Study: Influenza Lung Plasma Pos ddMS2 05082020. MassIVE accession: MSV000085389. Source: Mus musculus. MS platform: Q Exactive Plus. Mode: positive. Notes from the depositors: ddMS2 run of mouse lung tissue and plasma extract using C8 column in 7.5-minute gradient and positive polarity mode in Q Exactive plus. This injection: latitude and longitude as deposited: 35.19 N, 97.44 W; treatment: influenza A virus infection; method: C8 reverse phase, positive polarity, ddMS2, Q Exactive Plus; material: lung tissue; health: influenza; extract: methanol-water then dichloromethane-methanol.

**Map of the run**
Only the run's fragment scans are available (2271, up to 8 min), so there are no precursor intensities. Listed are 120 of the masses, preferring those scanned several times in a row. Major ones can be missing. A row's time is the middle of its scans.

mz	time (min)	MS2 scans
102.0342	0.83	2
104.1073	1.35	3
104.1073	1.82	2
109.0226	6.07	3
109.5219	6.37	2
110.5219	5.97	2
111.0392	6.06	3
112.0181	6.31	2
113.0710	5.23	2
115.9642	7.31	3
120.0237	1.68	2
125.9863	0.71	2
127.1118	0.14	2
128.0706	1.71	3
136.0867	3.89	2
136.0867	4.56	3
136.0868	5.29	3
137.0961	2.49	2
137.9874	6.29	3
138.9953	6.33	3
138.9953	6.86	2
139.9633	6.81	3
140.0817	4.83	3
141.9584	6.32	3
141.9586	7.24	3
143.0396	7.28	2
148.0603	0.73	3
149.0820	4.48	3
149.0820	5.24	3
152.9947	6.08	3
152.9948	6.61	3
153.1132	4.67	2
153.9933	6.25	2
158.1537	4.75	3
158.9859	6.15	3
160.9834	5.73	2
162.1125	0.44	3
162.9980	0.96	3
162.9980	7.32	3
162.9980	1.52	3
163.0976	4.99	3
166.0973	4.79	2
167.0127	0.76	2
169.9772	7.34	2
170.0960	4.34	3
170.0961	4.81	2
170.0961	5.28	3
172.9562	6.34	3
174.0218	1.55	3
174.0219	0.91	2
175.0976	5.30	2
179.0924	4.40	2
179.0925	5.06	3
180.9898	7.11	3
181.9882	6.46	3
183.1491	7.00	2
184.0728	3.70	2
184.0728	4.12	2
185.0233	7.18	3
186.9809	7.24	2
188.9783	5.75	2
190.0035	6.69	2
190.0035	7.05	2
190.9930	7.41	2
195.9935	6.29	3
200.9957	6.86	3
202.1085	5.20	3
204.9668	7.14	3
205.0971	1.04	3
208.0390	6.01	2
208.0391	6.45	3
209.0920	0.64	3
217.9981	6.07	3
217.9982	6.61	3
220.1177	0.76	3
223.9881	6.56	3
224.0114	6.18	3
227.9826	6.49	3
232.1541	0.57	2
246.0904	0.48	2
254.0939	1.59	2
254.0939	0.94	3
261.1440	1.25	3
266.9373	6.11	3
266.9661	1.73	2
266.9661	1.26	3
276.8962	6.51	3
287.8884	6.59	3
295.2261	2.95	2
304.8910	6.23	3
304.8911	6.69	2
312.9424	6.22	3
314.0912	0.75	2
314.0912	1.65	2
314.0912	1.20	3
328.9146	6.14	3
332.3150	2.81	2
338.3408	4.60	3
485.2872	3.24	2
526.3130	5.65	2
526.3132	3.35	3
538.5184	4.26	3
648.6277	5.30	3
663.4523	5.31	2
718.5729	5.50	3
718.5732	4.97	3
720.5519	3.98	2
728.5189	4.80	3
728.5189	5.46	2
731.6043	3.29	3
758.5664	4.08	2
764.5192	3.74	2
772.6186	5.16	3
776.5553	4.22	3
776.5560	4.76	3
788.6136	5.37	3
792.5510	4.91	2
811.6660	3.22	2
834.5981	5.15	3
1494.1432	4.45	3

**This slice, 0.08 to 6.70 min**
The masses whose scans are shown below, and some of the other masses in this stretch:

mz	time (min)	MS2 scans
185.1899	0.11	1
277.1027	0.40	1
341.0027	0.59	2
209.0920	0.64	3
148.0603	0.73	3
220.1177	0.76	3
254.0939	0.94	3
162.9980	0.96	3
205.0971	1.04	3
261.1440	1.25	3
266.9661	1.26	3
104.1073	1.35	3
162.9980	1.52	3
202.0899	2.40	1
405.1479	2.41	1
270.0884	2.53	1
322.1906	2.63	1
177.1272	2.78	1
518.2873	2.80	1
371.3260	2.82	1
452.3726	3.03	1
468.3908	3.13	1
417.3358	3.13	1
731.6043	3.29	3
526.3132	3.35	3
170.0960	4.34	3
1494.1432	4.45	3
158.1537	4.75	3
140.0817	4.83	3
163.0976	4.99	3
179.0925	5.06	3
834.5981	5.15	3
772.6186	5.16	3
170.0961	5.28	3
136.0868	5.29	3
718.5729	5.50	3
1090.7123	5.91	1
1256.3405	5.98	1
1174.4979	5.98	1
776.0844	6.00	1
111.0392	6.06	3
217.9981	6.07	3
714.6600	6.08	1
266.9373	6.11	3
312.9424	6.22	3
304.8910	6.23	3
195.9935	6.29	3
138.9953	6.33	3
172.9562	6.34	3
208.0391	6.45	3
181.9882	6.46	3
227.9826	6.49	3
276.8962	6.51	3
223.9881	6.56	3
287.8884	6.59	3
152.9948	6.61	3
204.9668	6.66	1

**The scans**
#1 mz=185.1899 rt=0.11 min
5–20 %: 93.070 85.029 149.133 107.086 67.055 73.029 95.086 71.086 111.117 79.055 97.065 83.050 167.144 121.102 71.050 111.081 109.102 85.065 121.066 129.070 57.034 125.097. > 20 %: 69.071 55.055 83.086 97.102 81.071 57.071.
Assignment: Ion C12H25O+, likely [M+H]+ of C12H24O; structure open. Confidence 0.94.
Peak assignments: 55.055: C4H7+ (loss of C8H18O) | 57.034: C3H5O+ (loss of C9H20) | 57.071: C4H9+ (loss of C8H16O) | 67.055: C5H7+ | 69.071: C5H9+ (loss of C7H16O) | 71.050: C4H7O+ (loss of C8H18) | 71.086: C5H11+ (loss of C7H14O) | 81.071: C6H9+ | 83.086: C6H11+ (loss of C6H14O) | 85.065: C5H9O+ (loss of C7H16) | 95.086: C7H11+ | 97.102: C7H13+ (loss of C5H12O) | 111.117: C8H15+ (loss of C4H10O)

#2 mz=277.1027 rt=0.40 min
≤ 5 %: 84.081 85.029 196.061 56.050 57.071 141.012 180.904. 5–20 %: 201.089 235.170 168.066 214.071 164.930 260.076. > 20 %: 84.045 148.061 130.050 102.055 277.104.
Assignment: Neutral formula C10H16N2O7 ([M+H]+); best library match .gamma.-Glutamyl-L-glutamic Acid, SMILES C(=O)(O)C(N)CCC(=O)NC(CCC(=O)O)C(=O)O.
Peak assignments: 56.050: C3H6N+ | 84.045: C4H6NO+ (loss of C6H11NO6) | 84.081: C5H10N+ (loss of C5H7NO7) | 85.029: C4H5O2+ (loss of C6H12N2O5) | 102.055: C4H8NO2+ from *CCC(N)C(=O)O | 130.050: C5H8NO3+ from *C(=O)CCC(N)C(=O)O | 148.061: C5H10NO4+ from *NC(CCC(=O)O)C(=O)O | 168.066: C8H10NO3+ (loss of C2H7NO4) | 196.061: C9H10NO4+ | 214.071: C9H12NO5+ (loss of CH5NO2) | 277.104: C10H17N2O7+ precursor

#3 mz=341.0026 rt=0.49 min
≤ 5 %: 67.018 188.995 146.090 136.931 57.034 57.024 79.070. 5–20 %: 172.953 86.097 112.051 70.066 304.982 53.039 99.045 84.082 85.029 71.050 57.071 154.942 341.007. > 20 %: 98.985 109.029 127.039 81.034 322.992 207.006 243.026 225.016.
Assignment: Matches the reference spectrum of Fosfructose. Formula C6H14O12P2, ion [M+H]+, structure O=P(O)(O)OCC1OC(O)(COP(=O)(O)O)C(O)C1O. Ambiguous: Inositol 3,4-bisphosphate (O=P(O)(O)OC1C(O)C(O)C(O)C(O)C1OP(=O)(O)O) fits too.
Peak assignments: 53.039: C4H5+ | 57.034: C3H5O+ | 67.018: C4H3O+ | 71.050: C4H7O+ | 81.034: C5H5O+ | 85.029: C4H5O2+ | 98.985: H4O4P+ | 99.045: C5H7O2+ | 109.029: C6H5O2+ | 127.039: C6H7O3+ | 304.982: C6H11O10P2+ (loss of 2 H2O) | 341.007: C6H15O12P2+ precursor

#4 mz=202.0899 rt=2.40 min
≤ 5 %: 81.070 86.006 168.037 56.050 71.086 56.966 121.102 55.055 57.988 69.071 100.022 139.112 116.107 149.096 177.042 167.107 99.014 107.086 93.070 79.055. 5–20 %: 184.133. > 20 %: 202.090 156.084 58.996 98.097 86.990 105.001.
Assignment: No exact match. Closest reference: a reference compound, CCCCCCNC(CS)C(=O)O ([M+H]+ 206.1209), shifted by -4.0313 (-H4). So [M+H]+ of C9H15NO2S. The scaffold is a hypothesis.
Peak assignments: 58.996: C2H3S+ (loss of C7H13NO2) | 81.070: C6H9+ (loss of C3H7NO2S) | 86.006: C3H4NS+ (loss of C6H12O2) | 86.990: C3H3OS+ (loss of C6H13NO) | 98.097: C6H12N+ (loss of C3H4O2S) | 105.001: C3H5O2S+ (loss of C6H11N) | 156.084: C8H14NS+ (loss of CH2O2) | 202.090: C9H16NO2S+ precursor

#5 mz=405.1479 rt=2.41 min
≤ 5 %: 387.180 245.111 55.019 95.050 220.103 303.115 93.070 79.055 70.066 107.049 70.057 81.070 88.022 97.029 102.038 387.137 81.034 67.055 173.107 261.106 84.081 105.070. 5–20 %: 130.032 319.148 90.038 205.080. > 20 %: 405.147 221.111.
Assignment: Fragments with one fitting formula: 107.049 C7H7O+, 97.029 C5H5O2+, 95.050 C6H7O+, 93.070 C7H9+, 81.070 C6H9+, 81.034 C5H5O+, 79.055 C6H7+, 70.066 C4H8N+, 67.055 C5H7+, 55.019 C3H3O+. Ranked ion formulas (unconfirmed): C20H25N2O5S+ 0.41.

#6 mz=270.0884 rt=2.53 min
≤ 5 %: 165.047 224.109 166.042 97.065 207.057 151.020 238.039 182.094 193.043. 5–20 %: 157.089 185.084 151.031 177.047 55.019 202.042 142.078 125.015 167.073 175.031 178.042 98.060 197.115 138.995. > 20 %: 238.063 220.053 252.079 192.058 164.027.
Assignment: Ion C13H17ClNO3+, likely [M+H]+ of C13H16ClNO3; structure open. Confidence 0.80.
Peak assignments: 55.019: C3H3O+ | 97.065: C6H9O+ (loss of C7H8ClNO2) | 98.060: C5H8NO+ (loss of C8H9ClO2) | 125.015: C7H6Cl+ (loss of C6H11NO3) | 138.995: C7H4ClO+ (loss of C6H13NO2) | 151.031: C9H8Cl+ (loss of C4H9NO3) | 157.089: C11H11N+• | 164.027: C9H7ClN+ (loss of C4H10O3) | 165.047: C10H10Cl+ (loss of C3H7NO3) | 166.042: C9H9ClN+ (loss of C4H8O3) | 175.031: C11H8Cl+ | 177.047: C11H10Cl+ (loss of C2H7NO3) | 178.042: C10H9ClN+ (loss of C3H8O3) | 185.084: C12H11NO+• | 192.058: C11H11ClN+ (loss of C2H6O3) | 220.053: C12H11ClNO+ | 238.063: C12H13ClNO2+ (loss of CH4O) | 252.079: C13H15ClNO2+ (loss of H2O)

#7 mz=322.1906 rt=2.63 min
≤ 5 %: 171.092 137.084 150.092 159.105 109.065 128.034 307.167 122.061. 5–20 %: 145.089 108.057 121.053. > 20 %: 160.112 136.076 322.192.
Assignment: Composition C20H24N3O+; not identified further. Confidence 1.00.
Peak assignments: 136.076: C8H10NO+ (loss of C12H14N2) | 145.089: C10H11N+• | 160.112: C11H14N+ (loss of C9H10N2O) | 171.092: C11H11N2+ (loss of C9H13NO) | 322.192: C20H24N3O+ precursor

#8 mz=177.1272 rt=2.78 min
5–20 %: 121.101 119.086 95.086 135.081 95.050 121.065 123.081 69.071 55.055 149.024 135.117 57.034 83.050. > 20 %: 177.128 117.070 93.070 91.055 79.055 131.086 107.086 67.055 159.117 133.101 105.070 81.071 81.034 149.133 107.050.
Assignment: Composition C12H17O+; not identified further. Confidence 1.00.
Peak assignments: 55.055: C4H7+ (loss of C8H10O) | 57.034: C3H5O+ (loss of C9H12) | 67.055: C5H7+ (loss of C7H10O) | 69.071: C5H9+ (loss of C7H8O) | 79.055: C6H7+ (loss of C6H10O) | 81.034: C5H5O+ (loss of C7H12) | 81.071: C6H9+ (loss of C6H8O) | 83.050: C5H7O+ (loss of C7H10) | 91.055: C7H7+ (loss of C5H10O) | 93.070: C7H9+ (loss of C5H8O) | 95.050: C6H7O+ (loss of C6H10) | 95.086: C7H11+ (loss of C5H6O) | 105.070: C8H9+ (loss of C4H8O) | 107.050: C7H7O+ (loss of C5H10) | 107.086: C8H11+ (loss of C4H6O) | 117.070: C9H9+ (loss of C3H8O) | 119.086: C9H11+ (loss of C3H6O) | 121.065: C8H9O+ (loss of C4H8) | 121.101: C9H13+ (loss of C3H4O) | 123.081: C8H11O+ (loss of C4H6) | 131.086: C10H11+ (loss of C2H6O) | 133.101: C10H13+ (loss of C2H4O) | 135.081: C9H11O+ (loss of C3H6) | 135.117: C10H15+ (loss of C2H2O) | 149.133: C11H17+ (loss of CO) | 159.117: C12H15+ (loss of H2O) | 177.128: C12H17O+ precursor

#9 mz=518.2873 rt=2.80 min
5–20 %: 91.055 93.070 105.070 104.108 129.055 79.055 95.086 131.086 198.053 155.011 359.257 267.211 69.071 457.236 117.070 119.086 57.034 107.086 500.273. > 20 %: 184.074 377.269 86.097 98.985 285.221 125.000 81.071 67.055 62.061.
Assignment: Composition C25H45NO8P+; not identified further. This ion alone may not settle the call. Confidence 0.96.
Peak assignments: 57.034: C3H5O+ | 62.061: C2H8NO+ | 67.055: C5H7+ | 69.071: C5H9+ | 79.055: C6H7+ | 81.071: C6H9+ | 86.097: C5H12N+ | 91.055: C7H7+ | 93.070: C7H9+ | 95.086: C7H11+ | 98.985: H4O4P+ | 104.108: C5H14NO+ | 105.070: C8H9+ | 107.086: C8H11+ | 117.070: C9H9+ | 119.086: C9H11+ | 125.000: C2H6O4P+ | 129.055: C6H9O3+ | 131.086: C10H11+ | 155.011: C3H8O5P+ | 184.074: C5H15NO4P+ | 198.053: C5H13NO5P+ | 285.221: C20H29O+ | 377.269: C23H37O4+ (loss of C2H8NO4P) | 457.236: C23H38O7P+ (loss of C2H7NO)

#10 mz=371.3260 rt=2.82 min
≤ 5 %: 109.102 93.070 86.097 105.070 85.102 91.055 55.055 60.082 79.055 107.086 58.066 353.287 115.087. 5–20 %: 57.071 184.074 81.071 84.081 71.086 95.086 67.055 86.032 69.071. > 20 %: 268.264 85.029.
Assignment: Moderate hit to Myristamidopropyl betaine, CCCCCCCCCCCCCC(=O)NCCC[N+](C)(C)CC(=O)O; C21H43N2O3 as [M]+. The formula is firmer than the structure. Chain, branch and double-bond positions are not determined.
Peak assignments: 55.055: C4H7+ | 57.071: C4H9+ | 67.055: C5H7+ | 69.071: C5H9+ | 71.086: C5H11+ | 81.071: C6H9+ | 85.102: C6H13+ | 95.086: C7H11+ | 109.102: C8H13+ | 268.264: C17H34NO+ (loss of C4H9NO2)

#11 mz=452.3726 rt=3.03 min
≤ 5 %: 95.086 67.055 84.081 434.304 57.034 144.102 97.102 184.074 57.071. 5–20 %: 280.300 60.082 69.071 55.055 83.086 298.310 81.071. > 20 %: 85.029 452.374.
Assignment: Composition C27H50NO4+; not identified further. Confidence 1.00.
Peak assignments: 55.055: C4H7+ | 60.082: C3H10N+ | 69.071: C5H9+ | 81.071: C6H9+ | 83.086: C6H11+ | 85.029: C4H5O2+ | 95.086: C7H11+ | 280.300: C19H38N+ (loss of C8H12O4) | 452.374: C27H50NO4+ precursor

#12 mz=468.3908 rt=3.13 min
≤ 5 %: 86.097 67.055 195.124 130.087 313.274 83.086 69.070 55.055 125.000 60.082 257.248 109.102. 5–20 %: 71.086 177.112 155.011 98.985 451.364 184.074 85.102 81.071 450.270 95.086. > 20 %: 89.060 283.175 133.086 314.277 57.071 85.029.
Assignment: Ion C24H54NO7+, likely [M+NH4]+ of C24H50O7; structure open. Confidence 0.93. Likely class: Organooxygen compounds.
Possible structures for C24H50O7 [M+NH4]+ (probability): Hexaethylene glycol monododecyl ether, CCCCCCCCCCCCOCCOCCOCCOCCOCCOCCO: 46% | other: 54%
Peak assignments: 57.071: C4H9+ | 67.055: C5H7+ | 69.070: C5H9+ | 71.086: C5H11+ | 81.071: C6H9+ | 83.086: C6H11+ | 85.029: C4H5O2+ | 85.102: C6H13+ | 95.086: C7H11+ | 195.124: C8H19O5+ | 283.175: C12H27O7+ (loss of C12H27N) | 451.364: C24H51O7+ (loss of NH3)

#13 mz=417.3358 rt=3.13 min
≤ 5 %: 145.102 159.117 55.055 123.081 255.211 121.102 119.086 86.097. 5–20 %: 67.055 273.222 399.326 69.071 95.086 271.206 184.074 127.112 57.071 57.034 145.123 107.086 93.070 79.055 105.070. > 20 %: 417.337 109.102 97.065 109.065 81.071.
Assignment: Composition C27H45O3+; not identified further. Confidence 1.00. Likely class: Steroids and steroid derivatives.
Peak assignments: 55.055: C4H7+ | 57.034: C3H5O+ | 57.071: C4H9+ | 67.055: C5H7+ | 69.071: C5H9+ | 79.055: C6H7+ | 81.071: C6H9+ | 93.070: C7H9+ | 95.086: C7H11+ | 97.065: C6H9O+ | 105.070: C8H9+ | 107.086: C8H11+ | 109.065: C7H9O+ | 109.102: C8H13+ | 119.086: C9H11+ | 121.102: C9H13+ | 123.081: C8H11O+ | 127.112: C8H15O+ | 145.102: C11H13+ | 145.123: C8H17O2+ | 159.117: C12H15+ | 255.211: C19H27+ (loss of C8H18O3) | 271.206: C19H27O+ (loss of C8H18O2) | 273.222: C19H29O+ (loss of C8H16O2) | 399.326: C27H43O2+ (loss of H2O) | 417.337: C27H45O3+ precursor

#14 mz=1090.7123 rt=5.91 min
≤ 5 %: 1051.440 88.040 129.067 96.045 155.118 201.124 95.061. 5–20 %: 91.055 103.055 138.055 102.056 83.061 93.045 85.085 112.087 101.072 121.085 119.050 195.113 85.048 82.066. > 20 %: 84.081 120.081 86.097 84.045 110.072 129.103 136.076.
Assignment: Fragments with one fitting formula: 138.055 C7H8NO2+, 120.081 C8H10N+, 112.087 C5H10N3+, 110.072 C5H8N3+, 103.055 C8H7+, 102.056 C4H8NO2+, 101.072 C4H9N2O+, 93.045 C5H5N2+, 91.055 C7H7+, 86.097 C5H12N+, 84.081 C5H10N+, 84.045 C4H6NO+, 83.061 C4H7N2+, 82.066 C5H8N+. Often a marker: 120.081 (phenylalanine immonium), 110.072 (histidine immonium), 91.055 (benzyl or tropylium); isomers are possible.

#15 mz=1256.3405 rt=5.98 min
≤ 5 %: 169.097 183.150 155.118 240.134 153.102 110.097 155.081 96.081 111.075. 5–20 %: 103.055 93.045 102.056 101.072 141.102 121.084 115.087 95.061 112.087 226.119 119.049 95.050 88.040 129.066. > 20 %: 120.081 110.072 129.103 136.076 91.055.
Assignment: Fragments with one fitting formula: 129.066 C5H9N2O2+, 120.081 C8H10N+, 115.087 C5H11N2O+, 112.087 C5H10N3+, 110.072 C5H8N3+, 103.055 C8H7+, 102.056 C4H8NO2+, 101.072 C4H9N2O+, 95.061 C5H7N2+, 95.050 C6H7O+, 93.045 C5H5N2+, 91.055 C7H7+, 88.040 C3H6NO2+. Often a marker: 120.081 (phenylalanine immonium), 110.072 (histidine immonium), 91.055 (benzyl or tropylium); isomers are possible.

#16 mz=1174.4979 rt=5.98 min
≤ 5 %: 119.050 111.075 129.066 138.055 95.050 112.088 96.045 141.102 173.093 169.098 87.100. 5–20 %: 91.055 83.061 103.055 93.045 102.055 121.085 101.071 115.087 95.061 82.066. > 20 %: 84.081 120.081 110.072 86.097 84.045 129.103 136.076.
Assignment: Fragments with one fitting formula: 136.076 C8H10NO+, 120.081 C8H10N+, 115.087 C5H11N2O+, 110.072 C5H8N3+, 103.055 C8H7+, 102.055 C4H8NO2+, 101.071 C4H9N2O+, 95.061 C5H7N2+, 93.045 C5H5N2+, 91.055 C7H7+, 86.097 C5H12N+, 84.081 C5H10N+, 84.045 C4H6NO+, 83.061 C4H7N2+, 82.066 C5H8N+. Often a marker: 136.076 (tyrosine immonium), 120.081 (phenylalanine immonium), 110.072 (histidine immonium); isomers are possible.

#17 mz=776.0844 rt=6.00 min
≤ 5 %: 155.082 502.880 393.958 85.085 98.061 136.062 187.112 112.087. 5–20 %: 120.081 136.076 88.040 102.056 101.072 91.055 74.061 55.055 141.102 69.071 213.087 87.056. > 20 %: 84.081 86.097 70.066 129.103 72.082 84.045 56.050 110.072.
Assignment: Fragments with one fitting formula: 120.081 C8H10N+, 110.072 C5H8N3+, 102.056 C4H8NO2+, 101.072 C4H9N2O+, 91.055 C7H7+, 88.040 C3H6NO2+, 87.056 C3H7N2O+, 86.097 C5H12N+, 84.081 C5H10N+, 84.045 C4H6NO+, 74.061 C3H8NO+, 72.082 C4H10N+, 70.066 C4H8N+, 69.071 C5H9+, 56.050 C3H6N+, 55.055 C4H7+. Often a marker: 120.081 (phenylalanine immonium), 110.072 (histidine immonium), 86.097 (leucine or isoleucine immonium); isomers are possible.

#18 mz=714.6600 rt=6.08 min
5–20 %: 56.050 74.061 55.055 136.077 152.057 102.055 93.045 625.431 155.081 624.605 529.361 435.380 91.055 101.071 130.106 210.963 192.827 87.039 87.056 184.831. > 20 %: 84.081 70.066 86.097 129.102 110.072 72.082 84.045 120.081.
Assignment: Ranked ion formulas (unconfirmed): C43H88NO6+ 0.79. If C43H88NO6+: assigned product ions: 91.055 C7H7+, 55.055 C4H7+.

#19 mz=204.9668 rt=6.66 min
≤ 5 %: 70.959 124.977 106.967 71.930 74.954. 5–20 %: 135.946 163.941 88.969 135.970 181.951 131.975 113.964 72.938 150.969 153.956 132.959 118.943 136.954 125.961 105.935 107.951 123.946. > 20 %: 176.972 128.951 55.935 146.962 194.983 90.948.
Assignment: Likely inorganic or metal-containing ion. Confidence 0.80.

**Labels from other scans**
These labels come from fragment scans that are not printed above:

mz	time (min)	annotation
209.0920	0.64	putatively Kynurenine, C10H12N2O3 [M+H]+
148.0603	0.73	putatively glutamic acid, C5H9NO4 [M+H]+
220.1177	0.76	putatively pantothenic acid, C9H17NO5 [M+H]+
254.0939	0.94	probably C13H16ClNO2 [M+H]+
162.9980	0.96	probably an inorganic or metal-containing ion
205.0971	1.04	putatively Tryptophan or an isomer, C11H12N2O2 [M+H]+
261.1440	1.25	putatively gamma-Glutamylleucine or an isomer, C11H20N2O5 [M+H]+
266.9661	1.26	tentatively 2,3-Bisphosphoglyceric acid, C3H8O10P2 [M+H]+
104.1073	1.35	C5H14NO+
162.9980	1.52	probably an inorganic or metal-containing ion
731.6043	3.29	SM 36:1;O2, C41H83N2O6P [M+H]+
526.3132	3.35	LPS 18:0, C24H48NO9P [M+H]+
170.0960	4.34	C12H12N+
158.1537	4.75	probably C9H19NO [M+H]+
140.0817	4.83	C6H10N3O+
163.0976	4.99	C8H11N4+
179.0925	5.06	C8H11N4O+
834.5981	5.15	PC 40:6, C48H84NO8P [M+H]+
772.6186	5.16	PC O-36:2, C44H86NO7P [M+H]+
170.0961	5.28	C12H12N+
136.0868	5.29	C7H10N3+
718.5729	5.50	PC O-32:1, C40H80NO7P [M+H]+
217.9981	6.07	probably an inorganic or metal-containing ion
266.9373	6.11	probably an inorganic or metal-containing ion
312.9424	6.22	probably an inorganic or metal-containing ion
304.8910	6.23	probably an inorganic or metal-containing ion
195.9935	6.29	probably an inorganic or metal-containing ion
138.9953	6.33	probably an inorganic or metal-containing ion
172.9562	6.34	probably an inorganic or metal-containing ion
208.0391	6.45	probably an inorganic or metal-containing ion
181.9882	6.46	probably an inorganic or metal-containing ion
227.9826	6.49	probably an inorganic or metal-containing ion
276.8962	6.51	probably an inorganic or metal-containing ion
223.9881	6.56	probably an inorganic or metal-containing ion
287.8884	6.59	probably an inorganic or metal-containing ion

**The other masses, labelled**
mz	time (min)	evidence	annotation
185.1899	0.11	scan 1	probably C12H24O [M+H]+
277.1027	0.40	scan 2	putatively .gamma.-Glutamyl-L-glutamic Acid, C10H16N2O7 [M+H]+
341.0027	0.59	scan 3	putatively Fosfructose or an isomer, C6H14O12P2 [M+H]+
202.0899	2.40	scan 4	probably C9H15NO2S [M+H]+
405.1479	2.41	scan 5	unlabelled
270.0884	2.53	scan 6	probably C13H16ClNO3 [M+H]+
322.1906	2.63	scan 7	C20H24N3O+
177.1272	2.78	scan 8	C12H17O+
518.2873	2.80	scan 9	probably C25H45NO8P+
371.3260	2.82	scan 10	tentatively Myristamidopropyl betaine or an isomer, C21H43N2O3 [M]+, usually a lab contaminant
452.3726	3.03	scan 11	C27H50NO4+
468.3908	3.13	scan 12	probably C24H50O7 [M+NH4]+
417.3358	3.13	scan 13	C27H45O3+
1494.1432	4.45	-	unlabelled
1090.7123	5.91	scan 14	unlabelled
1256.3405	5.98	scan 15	unlabelled
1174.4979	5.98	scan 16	unlabelled
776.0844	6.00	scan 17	unlabelled
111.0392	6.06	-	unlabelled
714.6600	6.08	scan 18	unlabelled
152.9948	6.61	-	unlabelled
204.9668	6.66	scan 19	probably an inorganic or metal-containing ion